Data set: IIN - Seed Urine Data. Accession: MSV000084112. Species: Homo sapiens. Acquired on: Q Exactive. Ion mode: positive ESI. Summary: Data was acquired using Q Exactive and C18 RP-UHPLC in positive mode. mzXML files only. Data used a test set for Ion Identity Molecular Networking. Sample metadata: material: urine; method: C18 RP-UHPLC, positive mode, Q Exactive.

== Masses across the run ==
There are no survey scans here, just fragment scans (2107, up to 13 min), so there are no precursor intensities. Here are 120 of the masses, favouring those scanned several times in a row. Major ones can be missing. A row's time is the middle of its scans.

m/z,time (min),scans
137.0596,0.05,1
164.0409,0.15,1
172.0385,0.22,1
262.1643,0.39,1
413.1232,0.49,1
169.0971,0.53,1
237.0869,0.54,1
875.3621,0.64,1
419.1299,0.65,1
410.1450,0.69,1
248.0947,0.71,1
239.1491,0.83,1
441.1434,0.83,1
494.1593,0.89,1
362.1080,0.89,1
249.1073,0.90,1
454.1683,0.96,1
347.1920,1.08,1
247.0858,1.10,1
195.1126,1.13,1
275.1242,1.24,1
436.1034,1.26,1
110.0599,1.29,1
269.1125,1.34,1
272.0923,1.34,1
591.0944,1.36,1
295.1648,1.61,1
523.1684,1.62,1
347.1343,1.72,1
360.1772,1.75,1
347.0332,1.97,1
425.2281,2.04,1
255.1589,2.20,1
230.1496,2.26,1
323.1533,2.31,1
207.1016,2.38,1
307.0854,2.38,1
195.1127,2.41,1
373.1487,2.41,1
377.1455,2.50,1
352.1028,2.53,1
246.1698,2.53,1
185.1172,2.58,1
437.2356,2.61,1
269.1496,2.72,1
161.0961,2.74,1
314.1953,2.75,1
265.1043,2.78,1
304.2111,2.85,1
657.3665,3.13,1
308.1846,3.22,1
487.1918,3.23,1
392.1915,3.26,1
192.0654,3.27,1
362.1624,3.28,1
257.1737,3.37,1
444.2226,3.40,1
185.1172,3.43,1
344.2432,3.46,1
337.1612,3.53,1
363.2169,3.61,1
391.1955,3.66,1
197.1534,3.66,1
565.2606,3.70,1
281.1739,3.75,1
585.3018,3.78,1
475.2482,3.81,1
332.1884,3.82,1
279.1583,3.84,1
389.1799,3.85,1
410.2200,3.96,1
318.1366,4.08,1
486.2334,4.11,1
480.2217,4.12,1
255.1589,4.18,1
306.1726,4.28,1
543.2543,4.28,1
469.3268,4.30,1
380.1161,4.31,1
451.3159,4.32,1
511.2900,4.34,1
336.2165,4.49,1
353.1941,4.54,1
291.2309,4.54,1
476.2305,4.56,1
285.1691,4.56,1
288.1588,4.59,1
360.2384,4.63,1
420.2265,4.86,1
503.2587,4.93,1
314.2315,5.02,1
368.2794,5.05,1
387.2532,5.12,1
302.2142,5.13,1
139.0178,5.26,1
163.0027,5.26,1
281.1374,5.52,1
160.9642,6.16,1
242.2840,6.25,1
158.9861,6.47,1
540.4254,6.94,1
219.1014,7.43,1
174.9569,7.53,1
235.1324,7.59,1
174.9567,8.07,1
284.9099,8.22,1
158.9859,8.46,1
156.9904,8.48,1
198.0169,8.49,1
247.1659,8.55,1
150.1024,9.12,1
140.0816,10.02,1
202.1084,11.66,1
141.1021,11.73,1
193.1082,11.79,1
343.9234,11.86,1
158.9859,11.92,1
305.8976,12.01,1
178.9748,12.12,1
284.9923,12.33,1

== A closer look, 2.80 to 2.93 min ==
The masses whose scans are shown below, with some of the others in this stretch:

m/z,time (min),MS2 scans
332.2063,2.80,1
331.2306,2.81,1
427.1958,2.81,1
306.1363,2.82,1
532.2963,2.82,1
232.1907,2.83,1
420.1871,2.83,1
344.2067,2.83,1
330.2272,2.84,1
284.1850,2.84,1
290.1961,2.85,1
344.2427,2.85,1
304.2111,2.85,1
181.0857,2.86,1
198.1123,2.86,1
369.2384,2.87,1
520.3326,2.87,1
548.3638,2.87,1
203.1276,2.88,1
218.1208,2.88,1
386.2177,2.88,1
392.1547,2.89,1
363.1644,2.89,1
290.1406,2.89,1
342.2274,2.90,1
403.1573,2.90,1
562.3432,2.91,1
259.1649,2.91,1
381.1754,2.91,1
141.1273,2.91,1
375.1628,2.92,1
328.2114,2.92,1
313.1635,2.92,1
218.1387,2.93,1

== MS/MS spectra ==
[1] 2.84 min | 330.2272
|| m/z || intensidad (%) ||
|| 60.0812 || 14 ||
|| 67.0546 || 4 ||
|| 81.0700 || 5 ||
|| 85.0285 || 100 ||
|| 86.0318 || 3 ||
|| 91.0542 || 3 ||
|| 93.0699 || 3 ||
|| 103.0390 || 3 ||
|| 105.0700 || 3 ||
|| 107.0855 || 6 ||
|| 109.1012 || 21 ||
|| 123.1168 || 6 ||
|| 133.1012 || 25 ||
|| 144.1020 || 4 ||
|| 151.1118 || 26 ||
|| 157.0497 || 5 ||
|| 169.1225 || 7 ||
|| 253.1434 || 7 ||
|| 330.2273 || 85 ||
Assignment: acylcarnitine; CAR 10:1;O; C17H31NO5; [M+H]+. Only the carbons, unsaturation and extra oxygens of the chain are known.
Annotated peaks: 330.2273 = C17H32NO5+ (precursor) | 253.1434 = C14H21O4+ | 169.1225 = C10H17O2+ | 157.0497 = C7H9O4+ | 151.1118 = C10H15O+ | 133.1012 = C10H13+ | 123.1168 = C9H15+ | 109.1012 = C8H13+ | 107.0855 = C8H11+ | 85.0285 = C4H5O2+ | 81.0700 = C6H9+ | 60.0812 = C3H10N+

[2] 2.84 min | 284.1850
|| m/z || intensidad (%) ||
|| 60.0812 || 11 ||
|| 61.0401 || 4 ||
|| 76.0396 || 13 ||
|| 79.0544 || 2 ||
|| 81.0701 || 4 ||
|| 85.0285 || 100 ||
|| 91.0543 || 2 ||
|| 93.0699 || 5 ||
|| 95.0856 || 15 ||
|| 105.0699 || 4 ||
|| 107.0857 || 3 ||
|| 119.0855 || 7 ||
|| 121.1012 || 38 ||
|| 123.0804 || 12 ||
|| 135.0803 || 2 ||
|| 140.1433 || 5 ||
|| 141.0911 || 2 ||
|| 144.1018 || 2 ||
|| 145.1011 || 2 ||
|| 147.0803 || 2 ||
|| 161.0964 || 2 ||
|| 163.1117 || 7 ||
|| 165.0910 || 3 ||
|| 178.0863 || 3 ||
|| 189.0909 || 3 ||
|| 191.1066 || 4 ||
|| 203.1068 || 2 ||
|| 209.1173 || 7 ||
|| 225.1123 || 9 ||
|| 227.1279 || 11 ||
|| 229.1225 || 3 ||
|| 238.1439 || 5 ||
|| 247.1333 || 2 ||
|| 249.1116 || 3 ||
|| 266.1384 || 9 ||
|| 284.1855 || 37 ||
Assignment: acylcarnitine; CAR 8:2; C15H25NO4; [M+H]+.
Annotated peaks: 284.1855 = C15H26NO4+ (precursor) | 238.1439 = C13H20NO3+ (C2H6O lost) | 227.1279 = C12H19O4+ (C3H7N lost) | 225.1123 = C12H17O4+ (C3H9N lost) | 209.1173 = C12H17O3+ (C3H9NO lost) | 163.1117 = C11H15O+ | 140.1433 = C9H18N+ | 123.0804 = C8H11O+ | 121.1012 = C9H13+ | 119.0855 = C9H11+ | 105.0699 = C8H9+ | 95.0856 = C7H11+ | 93.0699 = C7H9+ | 85.0285 = C4H5O2+ | 81.0701 = C6H9+ | 76.0396 = C2H6NO2+ | 60.0812 = C3H10N+

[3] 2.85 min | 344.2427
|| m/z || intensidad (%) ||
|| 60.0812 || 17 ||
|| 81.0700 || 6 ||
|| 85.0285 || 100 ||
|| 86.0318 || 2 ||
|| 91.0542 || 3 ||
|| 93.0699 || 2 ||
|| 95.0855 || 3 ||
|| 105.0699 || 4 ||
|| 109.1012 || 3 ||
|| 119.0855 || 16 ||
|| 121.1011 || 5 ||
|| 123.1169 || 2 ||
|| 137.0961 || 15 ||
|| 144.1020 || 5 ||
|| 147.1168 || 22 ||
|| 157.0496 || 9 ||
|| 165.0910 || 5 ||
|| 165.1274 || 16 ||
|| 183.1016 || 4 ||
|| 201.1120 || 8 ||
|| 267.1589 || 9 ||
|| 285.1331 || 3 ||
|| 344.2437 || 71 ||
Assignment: CAR 11:1;O, C18H33NO5, [M+H]+; acylcarnitine by its class-specific fragments.
Annotated peaks: 344.2437 = C18H34NO5+ (precursor) | 267.1589 = C15H23O4+ | 201.1120 = C10H17O4+ | 165.1274 = C11H17O+ | 165.0910 = C10H13O2+ | 157.0496 = C7H9O4+ | 147.1168 = C11H15+ | 144.1020 = C7H14NO2+ | 137.0961 = C9H13O+ | 121.1011 = C9H13+ | 119.0855 = C9H11+ | 85.0285 = C4H5O2+ | 81.0700 = C6H9+ | 60.0812 = C3H10N+

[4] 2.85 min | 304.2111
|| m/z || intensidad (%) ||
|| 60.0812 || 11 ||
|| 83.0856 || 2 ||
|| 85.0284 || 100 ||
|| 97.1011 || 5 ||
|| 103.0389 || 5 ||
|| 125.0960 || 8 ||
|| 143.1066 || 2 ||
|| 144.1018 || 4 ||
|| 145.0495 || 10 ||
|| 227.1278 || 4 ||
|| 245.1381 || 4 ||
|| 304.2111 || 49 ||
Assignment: CAR 8:0;O, C15H29NO5, [M+H]+; acylcarnitine by its class-specific fragments.
Annotated peaks: 304.2111 = C15H30NO5+ (precursor) | 227.1278 = C12H19O4+ | 145.0495 = C6H9O4+ | 125.0960 = C8H13O+ | 103.0389 = C4H7O3+ | 97.1011 = C7H13+ | 85.0284 = C4H5O2+ | 60.0812 = C3H10N+

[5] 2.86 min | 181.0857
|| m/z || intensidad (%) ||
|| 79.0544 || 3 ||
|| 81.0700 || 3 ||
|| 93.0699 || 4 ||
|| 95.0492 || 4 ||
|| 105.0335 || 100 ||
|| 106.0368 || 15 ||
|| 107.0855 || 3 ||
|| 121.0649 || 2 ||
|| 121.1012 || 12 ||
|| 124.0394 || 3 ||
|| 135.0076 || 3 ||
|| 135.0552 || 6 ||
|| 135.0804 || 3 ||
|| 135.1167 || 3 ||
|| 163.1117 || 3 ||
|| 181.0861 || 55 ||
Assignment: Ion C10H13O3+, likely [M+H]+ of C10H12O3; structure open.
Annotated peaks: 181.0861 = C10H13O3+ (precursor) | 105.0335 = C7H5O+ (C3H8O2 lost) | 95.0492 = C6H7O+ (C4H6O2 lost) | 93.0699 = C7H9+ (C3H4O3 lost)

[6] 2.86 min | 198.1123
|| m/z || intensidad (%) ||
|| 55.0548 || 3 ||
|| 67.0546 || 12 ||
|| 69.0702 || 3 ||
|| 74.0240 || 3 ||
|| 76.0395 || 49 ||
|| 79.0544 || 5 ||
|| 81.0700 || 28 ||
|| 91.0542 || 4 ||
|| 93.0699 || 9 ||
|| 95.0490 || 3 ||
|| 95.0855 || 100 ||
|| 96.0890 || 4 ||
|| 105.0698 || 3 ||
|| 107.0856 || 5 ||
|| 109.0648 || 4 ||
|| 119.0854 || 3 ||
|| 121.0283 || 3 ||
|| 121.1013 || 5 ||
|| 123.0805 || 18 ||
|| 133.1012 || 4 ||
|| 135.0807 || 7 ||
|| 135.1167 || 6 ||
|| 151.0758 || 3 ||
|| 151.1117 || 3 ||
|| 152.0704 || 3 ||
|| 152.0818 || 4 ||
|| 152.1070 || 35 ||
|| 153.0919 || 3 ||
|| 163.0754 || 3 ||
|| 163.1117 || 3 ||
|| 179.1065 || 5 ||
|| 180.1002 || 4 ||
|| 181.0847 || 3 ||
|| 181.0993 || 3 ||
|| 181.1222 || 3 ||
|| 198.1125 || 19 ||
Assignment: Appears at about the same time as scan 5, and together they fit one molecule, C10H12O3, as [M+H]+ there and [M+NH4]+ here. That would make the ion C10H16NO3+.
Ranked candidates for C10H15NO3 [M+H]+: 30% Octadienoylglycine, CCCC=CCCC(=O)N=CC(=O)O | 70% other
Annotated peaks: 198.1125 = C10H16NO3+ (precursor) | 152.1070 = C9H14NO+ (CH2O2 lost) | 135.0807 = C9H11O+ (CH5NO2 lost) | 123.0805 = C8H11O+ (C2H5NO2 lost) | 121.1013 = C9H13+ (CH3NO3 lost) | 109.0648 = C7H9O+ (C3H7NO2 lost) | 107.0856 = C8H11+ (C2H5NO3 lost) | 95.0855 = C7H11+ | 93.0699 = C7H9+ | 81.0700 = C6H9+ | 79.0544 = C6H7+ | 76.0395 = C2H6NO2+ | 67.0546 = C5H7+

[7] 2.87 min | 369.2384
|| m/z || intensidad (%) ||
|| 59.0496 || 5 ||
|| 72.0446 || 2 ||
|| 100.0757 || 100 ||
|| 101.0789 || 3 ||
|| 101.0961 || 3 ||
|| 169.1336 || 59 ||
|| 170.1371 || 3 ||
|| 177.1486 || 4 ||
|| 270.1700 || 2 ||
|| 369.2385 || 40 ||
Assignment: Best ion formula, uncertain: C19H33N2O5+.
Annotated peaks: 369.2385 = C19H33N2O5+ (precursor) | 169.1336 = C9H17N2O+ | 100.0757 = C5H10NO+ | 59.0496 = C3H7O+

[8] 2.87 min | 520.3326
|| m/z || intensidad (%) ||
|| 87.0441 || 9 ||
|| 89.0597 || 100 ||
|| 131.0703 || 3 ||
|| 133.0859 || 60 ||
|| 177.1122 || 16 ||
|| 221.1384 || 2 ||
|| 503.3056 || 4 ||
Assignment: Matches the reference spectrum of undecaethylene glycol. Formula C22H46O12, ion [M+NH4]+, structure O(CCO)CCOCCOCCOCCOCCOCCOCCOCCOCCOCCO.
Annotated peaks: 503.3056 = C22H47O12+ (NH3 lost) | 221.1384 = C10H21O5+ | 177.1122 = C8H17O4+ | 133.0859 = C6H13O3+ | 131.0703 = C6H11O3+ | 89.0597 = C4H9O2+ | 87.0441 = C4H7O2+

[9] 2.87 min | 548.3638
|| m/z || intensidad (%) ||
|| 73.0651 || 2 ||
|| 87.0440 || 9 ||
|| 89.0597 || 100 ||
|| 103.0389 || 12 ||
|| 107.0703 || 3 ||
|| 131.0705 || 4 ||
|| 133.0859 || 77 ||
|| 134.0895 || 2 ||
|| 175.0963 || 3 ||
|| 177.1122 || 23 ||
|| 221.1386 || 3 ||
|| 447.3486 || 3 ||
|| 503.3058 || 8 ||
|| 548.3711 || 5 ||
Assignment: Ion C24H54NO12+, likely [M+NH4]+ of C24H50O12; structure open.
Ranked candidates for C24H50O12 [M+NH4]+: 13% CCOCCOCCOCCOCCOCCOCCOCCOCCOCCOCCOCCO (in silico) | 87% other
Annotated peaks: 503.3058 = C22H47O12+ (C2H7N lost) | 177.1122 = C8H17O4+ | 133.0859 = C6H13O3+ | 103.0389 = C4H7O3+ | 89.0597 = C4H9O2+ | 87.0440 = C4H7O2+

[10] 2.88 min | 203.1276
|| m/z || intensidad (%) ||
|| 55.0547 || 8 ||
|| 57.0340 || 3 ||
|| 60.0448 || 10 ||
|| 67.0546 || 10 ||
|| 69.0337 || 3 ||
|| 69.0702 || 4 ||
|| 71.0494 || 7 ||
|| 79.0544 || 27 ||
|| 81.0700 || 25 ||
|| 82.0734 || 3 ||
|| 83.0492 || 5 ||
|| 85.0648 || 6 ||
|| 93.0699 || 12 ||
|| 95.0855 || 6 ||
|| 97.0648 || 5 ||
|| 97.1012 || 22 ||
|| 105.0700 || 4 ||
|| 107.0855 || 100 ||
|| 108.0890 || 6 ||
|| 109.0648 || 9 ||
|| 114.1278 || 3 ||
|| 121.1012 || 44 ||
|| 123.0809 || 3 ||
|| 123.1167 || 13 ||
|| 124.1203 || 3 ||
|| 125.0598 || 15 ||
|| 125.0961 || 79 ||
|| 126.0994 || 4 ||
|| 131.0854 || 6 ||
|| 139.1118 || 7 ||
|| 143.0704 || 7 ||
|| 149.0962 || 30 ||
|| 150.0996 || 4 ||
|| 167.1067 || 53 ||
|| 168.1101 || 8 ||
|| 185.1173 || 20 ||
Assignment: Ion C10H19O4+, likely [M+H]+ of C10H18O4; structure open.
Annotated peaks: 185.1173 = C10H17O3+ (H2O lost) | 167.1067 = C10H15O2+ (2 H2O lost) | 149.0962 = C10H13O+ (3 H2O lost) | 143.0704 = C7H11O3+ (C3H8O lost) | 139.1118 = C9H15O+ (CH2O2 + H2O lost) | 131.0854 = C10H11+ | 125.0961 = C8H13O+ (C2H6O3 lost) | 125.0598 = C7H9O2+ | 123.1167 = C9H15+ (CH4O4 lost) | 121.1012 = C9H13+ | 109.0648 = C7H9O+ | 107.0855 = C8H11+ | 97.1012 = C7H13+ | 97.0648 = C6H9O+ | 95.0855 = C7H11+ | 93.0699 = C7H9+ | 85.0648 = C5H9O+ | 83.0492 = C5H7O+ | 81.0700 = C6H9+ | 79.0544 = C6H7+ | 71.0494 = C4H7O+ | 67.0546 = C5H7+ | 55.0547 = C4H7+

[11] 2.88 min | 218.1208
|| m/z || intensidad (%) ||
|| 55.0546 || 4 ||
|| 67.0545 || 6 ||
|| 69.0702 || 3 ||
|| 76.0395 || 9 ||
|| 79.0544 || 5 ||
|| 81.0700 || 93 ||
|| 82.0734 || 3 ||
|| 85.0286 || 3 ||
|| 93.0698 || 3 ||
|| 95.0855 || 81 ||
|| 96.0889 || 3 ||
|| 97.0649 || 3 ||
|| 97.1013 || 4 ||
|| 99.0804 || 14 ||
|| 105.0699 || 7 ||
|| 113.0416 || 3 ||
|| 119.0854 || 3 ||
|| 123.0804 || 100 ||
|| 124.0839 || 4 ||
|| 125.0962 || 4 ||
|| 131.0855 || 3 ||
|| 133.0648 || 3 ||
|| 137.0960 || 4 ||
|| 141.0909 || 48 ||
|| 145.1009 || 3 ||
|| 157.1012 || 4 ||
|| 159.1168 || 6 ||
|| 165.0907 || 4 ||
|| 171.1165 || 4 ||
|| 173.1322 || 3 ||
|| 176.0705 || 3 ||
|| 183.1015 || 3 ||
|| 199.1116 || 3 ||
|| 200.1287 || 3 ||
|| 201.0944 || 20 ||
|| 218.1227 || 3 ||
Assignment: Best ion formula, uncertain: C10H20NO2S+.
Annotated peaks: 218.1227 = C10H20NO2S+ (precursor) | 201.0944 = C10H17O2S+ (NH3 lost) | 141.0909 = C8H13O2+ (C2H7NS lost) | 123.0804 = C8H11O+ | 105.0699 = C8H9+ | 99.0804 = C6H11O+ | 97.1013 = C7H13+ | 95.0855 = C7H11+ | 81.0700 = C6H9+ | 79.0544 = C6H7+ | 76.0395 = C2H6NO2+ | 67.0545 = C5H7+ | 55.0546 = C4H7+

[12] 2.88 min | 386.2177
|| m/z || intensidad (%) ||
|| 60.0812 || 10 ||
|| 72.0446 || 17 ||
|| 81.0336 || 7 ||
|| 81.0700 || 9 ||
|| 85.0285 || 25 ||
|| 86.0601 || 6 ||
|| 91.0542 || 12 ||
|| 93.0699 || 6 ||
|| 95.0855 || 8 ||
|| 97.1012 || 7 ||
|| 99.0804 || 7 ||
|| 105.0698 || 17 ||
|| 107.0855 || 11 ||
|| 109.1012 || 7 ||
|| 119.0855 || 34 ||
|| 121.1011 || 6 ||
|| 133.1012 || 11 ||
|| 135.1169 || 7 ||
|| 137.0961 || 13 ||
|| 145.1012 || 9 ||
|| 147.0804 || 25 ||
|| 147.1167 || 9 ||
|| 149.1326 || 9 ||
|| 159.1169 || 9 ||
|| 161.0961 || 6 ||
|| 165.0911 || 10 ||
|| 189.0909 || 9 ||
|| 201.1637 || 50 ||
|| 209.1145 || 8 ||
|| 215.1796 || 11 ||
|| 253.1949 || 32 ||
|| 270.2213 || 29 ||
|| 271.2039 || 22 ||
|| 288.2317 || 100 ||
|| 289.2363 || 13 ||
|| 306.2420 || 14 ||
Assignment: Ion C19H32NO7+, likely [M+H]+ of C19H31NO7; structure open. This scan alone may not settle the call.
Annotated peaks: 215.1796 = C16H23+ | 201.1637 = C15H21+ | 189.0909 = C12H13O2+ | 165.0911 = C10H13O2+ | 161.0961 = C11H13O+ | 159.1169 = C12H15+ | 149.1326 = C11H17+ | 147.1167 = C11H15+ | 147.0804 = C10H11O+ | 145.1012 = C11H13+ | 137.0961 = C9H13O+ | 135.1169 = C10H15+ | 133.1012 = C10H13+ | 121.1011 = C9H13+ | 119.0855 = C9H11+ | 109.1012 = C8H13+ | 107.0855 = C8H11+ | 105.0698 = C8H9+ | 99.0804 = C6H11O+ | 97.1012 = C7H13+ | 95.0855 = C7H11+ | 93.0699 = C7H9+ | 91.0542 = C7H7+ | 86.0601 = C4H8NO+ | 85.0285 = C4H5O2+ | 81.0700 = C6H9+ | 81.0336 = C5H5O+ | 72.0446 = C3H6NO+ | 60.0812 = C3H10N+

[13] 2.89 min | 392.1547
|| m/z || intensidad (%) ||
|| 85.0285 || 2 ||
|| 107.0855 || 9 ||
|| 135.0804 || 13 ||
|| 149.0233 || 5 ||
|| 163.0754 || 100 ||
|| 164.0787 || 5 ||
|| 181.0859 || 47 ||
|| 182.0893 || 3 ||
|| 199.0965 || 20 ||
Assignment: Ion C16H26NO10+, likely [M+NH4]+ of C16H22O10; structure open.
Ranked candidates for C16H22O10 [M+NH4]+: 13% CC(=CC1C(C(=O)OC2OC(C(=O)O)C(O)C(O)C2O)C1(C)C)C(=O)O | 87% other
Annotated peaks: 199.0965 = C10H15O4+ | 181.0859 = C10H13O3+ | 163.0754 = C10H11O2+ | 149.0233 = C8H5O3+ | 135.0804 = C9H11O+ | 107.0855 = C8H11+

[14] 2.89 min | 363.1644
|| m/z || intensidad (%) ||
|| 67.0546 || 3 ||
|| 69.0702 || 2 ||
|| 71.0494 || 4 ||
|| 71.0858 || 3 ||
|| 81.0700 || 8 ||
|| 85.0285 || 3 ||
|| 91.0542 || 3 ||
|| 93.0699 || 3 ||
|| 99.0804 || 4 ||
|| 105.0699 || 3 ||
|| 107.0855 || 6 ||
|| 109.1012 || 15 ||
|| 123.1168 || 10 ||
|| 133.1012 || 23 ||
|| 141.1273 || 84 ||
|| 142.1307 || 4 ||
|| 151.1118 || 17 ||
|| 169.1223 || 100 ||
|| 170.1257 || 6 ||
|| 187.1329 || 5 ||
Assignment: Ion C16H27O9+, likely [M+H]+ of C16H26O9; structure open.
Annotated peaks: 187.1329 = C10H19O3+ | 169.1223 = C10H17O2+ | 151.1118 = C10H15O+ | 141.1273 = C9H17O+ | 133.1012 = C10H13+ | 123.1168 = C9H15+ | 109.1012 = C8H13+ | 107.0855 = C8H11+ | 81.0700 = C6H9+ | 71.0494 = C4H7O+

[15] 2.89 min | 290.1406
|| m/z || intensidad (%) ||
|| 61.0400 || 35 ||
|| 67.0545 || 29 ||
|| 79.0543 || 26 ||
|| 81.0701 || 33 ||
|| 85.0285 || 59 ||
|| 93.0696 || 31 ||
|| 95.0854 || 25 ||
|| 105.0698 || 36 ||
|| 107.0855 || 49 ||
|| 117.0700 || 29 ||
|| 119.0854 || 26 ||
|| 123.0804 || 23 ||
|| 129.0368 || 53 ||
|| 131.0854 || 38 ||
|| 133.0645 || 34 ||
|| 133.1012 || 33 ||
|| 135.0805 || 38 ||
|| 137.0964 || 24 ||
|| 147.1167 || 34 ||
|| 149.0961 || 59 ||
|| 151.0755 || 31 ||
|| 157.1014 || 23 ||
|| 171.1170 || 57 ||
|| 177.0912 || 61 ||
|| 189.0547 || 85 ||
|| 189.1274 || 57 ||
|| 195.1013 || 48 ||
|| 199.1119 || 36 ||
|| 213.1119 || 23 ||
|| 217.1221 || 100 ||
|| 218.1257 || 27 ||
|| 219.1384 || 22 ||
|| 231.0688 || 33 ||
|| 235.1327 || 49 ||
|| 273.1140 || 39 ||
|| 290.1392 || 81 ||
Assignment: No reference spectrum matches. No confident formula. Losses from the precursor: NH3 to 273.1140. Low-mass fragments fit 171.1170 C13H15+, 157.1014 C12H13+, 149.0961 C10H13O+, 147.1167 C11H15+, 137.0964 C9H13O+, 135.0805 C9H11O+, 133.1012 C10H13+, 131.0854 C10H11+, 123.0804 C8H11O+, 119.0854 C9H11+, 117.0700 C9H9+, 107.0855 C8H11+, 105.0698 C8H9+, 95.0854 C7H11+, 93.0696 C7H9+, 85.0285 C4H5O2+, 81.0701 C6H9+, 79.0543 C6H7+, 67.0545 C5H7+.

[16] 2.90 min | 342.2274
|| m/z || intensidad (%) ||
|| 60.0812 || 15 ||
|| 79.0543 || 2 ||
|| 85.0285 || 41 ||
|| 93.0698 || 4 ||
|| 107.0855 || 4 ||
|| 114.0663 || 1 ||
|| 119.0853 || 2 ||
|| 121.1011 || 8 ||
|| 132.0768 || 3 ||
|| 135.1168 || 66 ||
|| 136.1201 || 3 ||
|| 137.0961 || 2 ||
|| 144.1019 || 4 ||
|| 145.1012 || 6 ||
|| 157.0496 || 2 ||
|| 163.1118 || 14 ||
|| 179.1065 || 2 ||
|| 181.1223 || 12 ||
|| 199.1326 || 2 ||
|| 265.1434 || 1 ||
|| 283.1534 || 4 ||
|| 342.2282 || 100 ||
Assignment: Fragments are those of a acylcarnitine. Mass fits CAR 11:2;O, C18H31NO5, as [M+H]+.
Annotated peaks: 342.2282 = C18H32NO5+ (precursor) | 283.1534 = C15H23O5+ (C3H9N lost) | 181.1223 = C11H17O2+ | 163.1118 = C11H15O+ | 145.1012 = C11H13+ | 144.1019 = C7H14NO2+ | 135.1168 = C10H15+ | 121.1011 = C9H13+ | 107.0855 = C8H11+ | 93.0698 = C7H9+ | 85.0285 = C4H5O2+ | 60.0812 = C3H10N+

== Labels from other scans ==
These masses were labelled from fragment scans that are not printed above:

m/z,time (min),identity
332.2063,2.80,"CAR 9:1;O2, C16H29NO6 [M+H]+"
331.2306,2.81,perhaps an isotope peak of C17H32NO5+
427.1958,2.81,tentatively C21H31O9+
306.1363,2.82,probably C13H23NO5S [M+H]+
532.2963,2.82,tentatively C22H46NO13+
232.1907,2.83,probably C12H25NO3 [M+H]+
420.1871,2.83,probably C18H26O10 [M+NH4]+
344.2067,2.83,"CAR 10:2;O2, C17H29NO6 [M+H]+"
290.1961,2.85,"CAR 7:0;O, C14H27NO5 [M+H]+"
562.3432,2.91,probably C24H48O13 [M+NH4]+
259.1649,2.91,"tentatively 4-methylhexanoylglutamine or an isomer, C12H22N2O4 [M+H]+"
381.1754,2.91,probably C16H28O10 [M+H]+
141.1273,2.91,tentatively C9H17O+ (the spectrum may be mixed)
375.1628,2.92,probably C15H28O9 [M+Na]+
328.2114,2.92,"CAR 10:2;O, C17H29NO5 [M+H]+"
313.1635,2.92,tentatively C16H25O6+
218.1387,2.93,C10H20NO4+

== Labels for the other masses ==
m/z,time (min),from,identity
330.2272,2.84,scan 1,"CAR 10:1;O, C17H31NO5 [M+H]+"
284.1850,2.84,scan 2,"CAR 8:2, C15H25NO4 [M+H]+"
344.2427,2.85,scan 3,"CAR 11:1;O, C18H33NO5 [M+H]+"
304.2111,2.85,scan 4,"CAR 8:0;O, C15H29NO5 [M+H]+"
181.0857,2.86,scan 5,probably C10H12O3 [M+H]+
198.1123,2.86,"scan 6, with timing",probably [M+NH4]+ of the molecule that gives 181.0857 (C10H12O3)
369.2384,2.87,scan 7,tentatively C19H33N2O5+
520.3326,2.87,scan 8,"putatively undecaethylene glycol, C22H46O12 [M+NH4]+, usually a lab contaminant"
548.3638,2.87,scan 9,probably C24H50O12 [M+NH4]+
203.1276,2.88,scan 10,probably C10H18O4 [M+H]+
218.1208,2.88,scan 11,tentatively C10H20NO2S+
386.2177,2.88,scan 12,probably C19H31NO7 [M+H]+
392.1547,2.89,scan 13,probably C16H22O10 [M+NH4]+
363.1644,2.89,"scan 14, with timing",probably [M+H-H2O]+ of the molecule that gives 381.1754 (C16H28O10)
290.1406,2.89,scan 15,not assigned
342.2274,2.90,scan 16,"CAR 11:2;O, C18H31NO5 [M+H]+"
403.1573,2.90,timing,probably [M+Na]+ of the molecule that gives 381.1754 (C16H28O10)

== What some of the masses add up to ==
- At 2.86 min, 2 masses probably come from one molecule, C10H12O3: 181.0857 [M+H]+ and 198.1123 [M+NH4]+.
- At 2.91 min, 3 masses probably come from one molecule, C16H28O10: 381.1754 [M+H]+, 403.1573 [M+Na]+ and 363.1644 [M+H-H2O]+.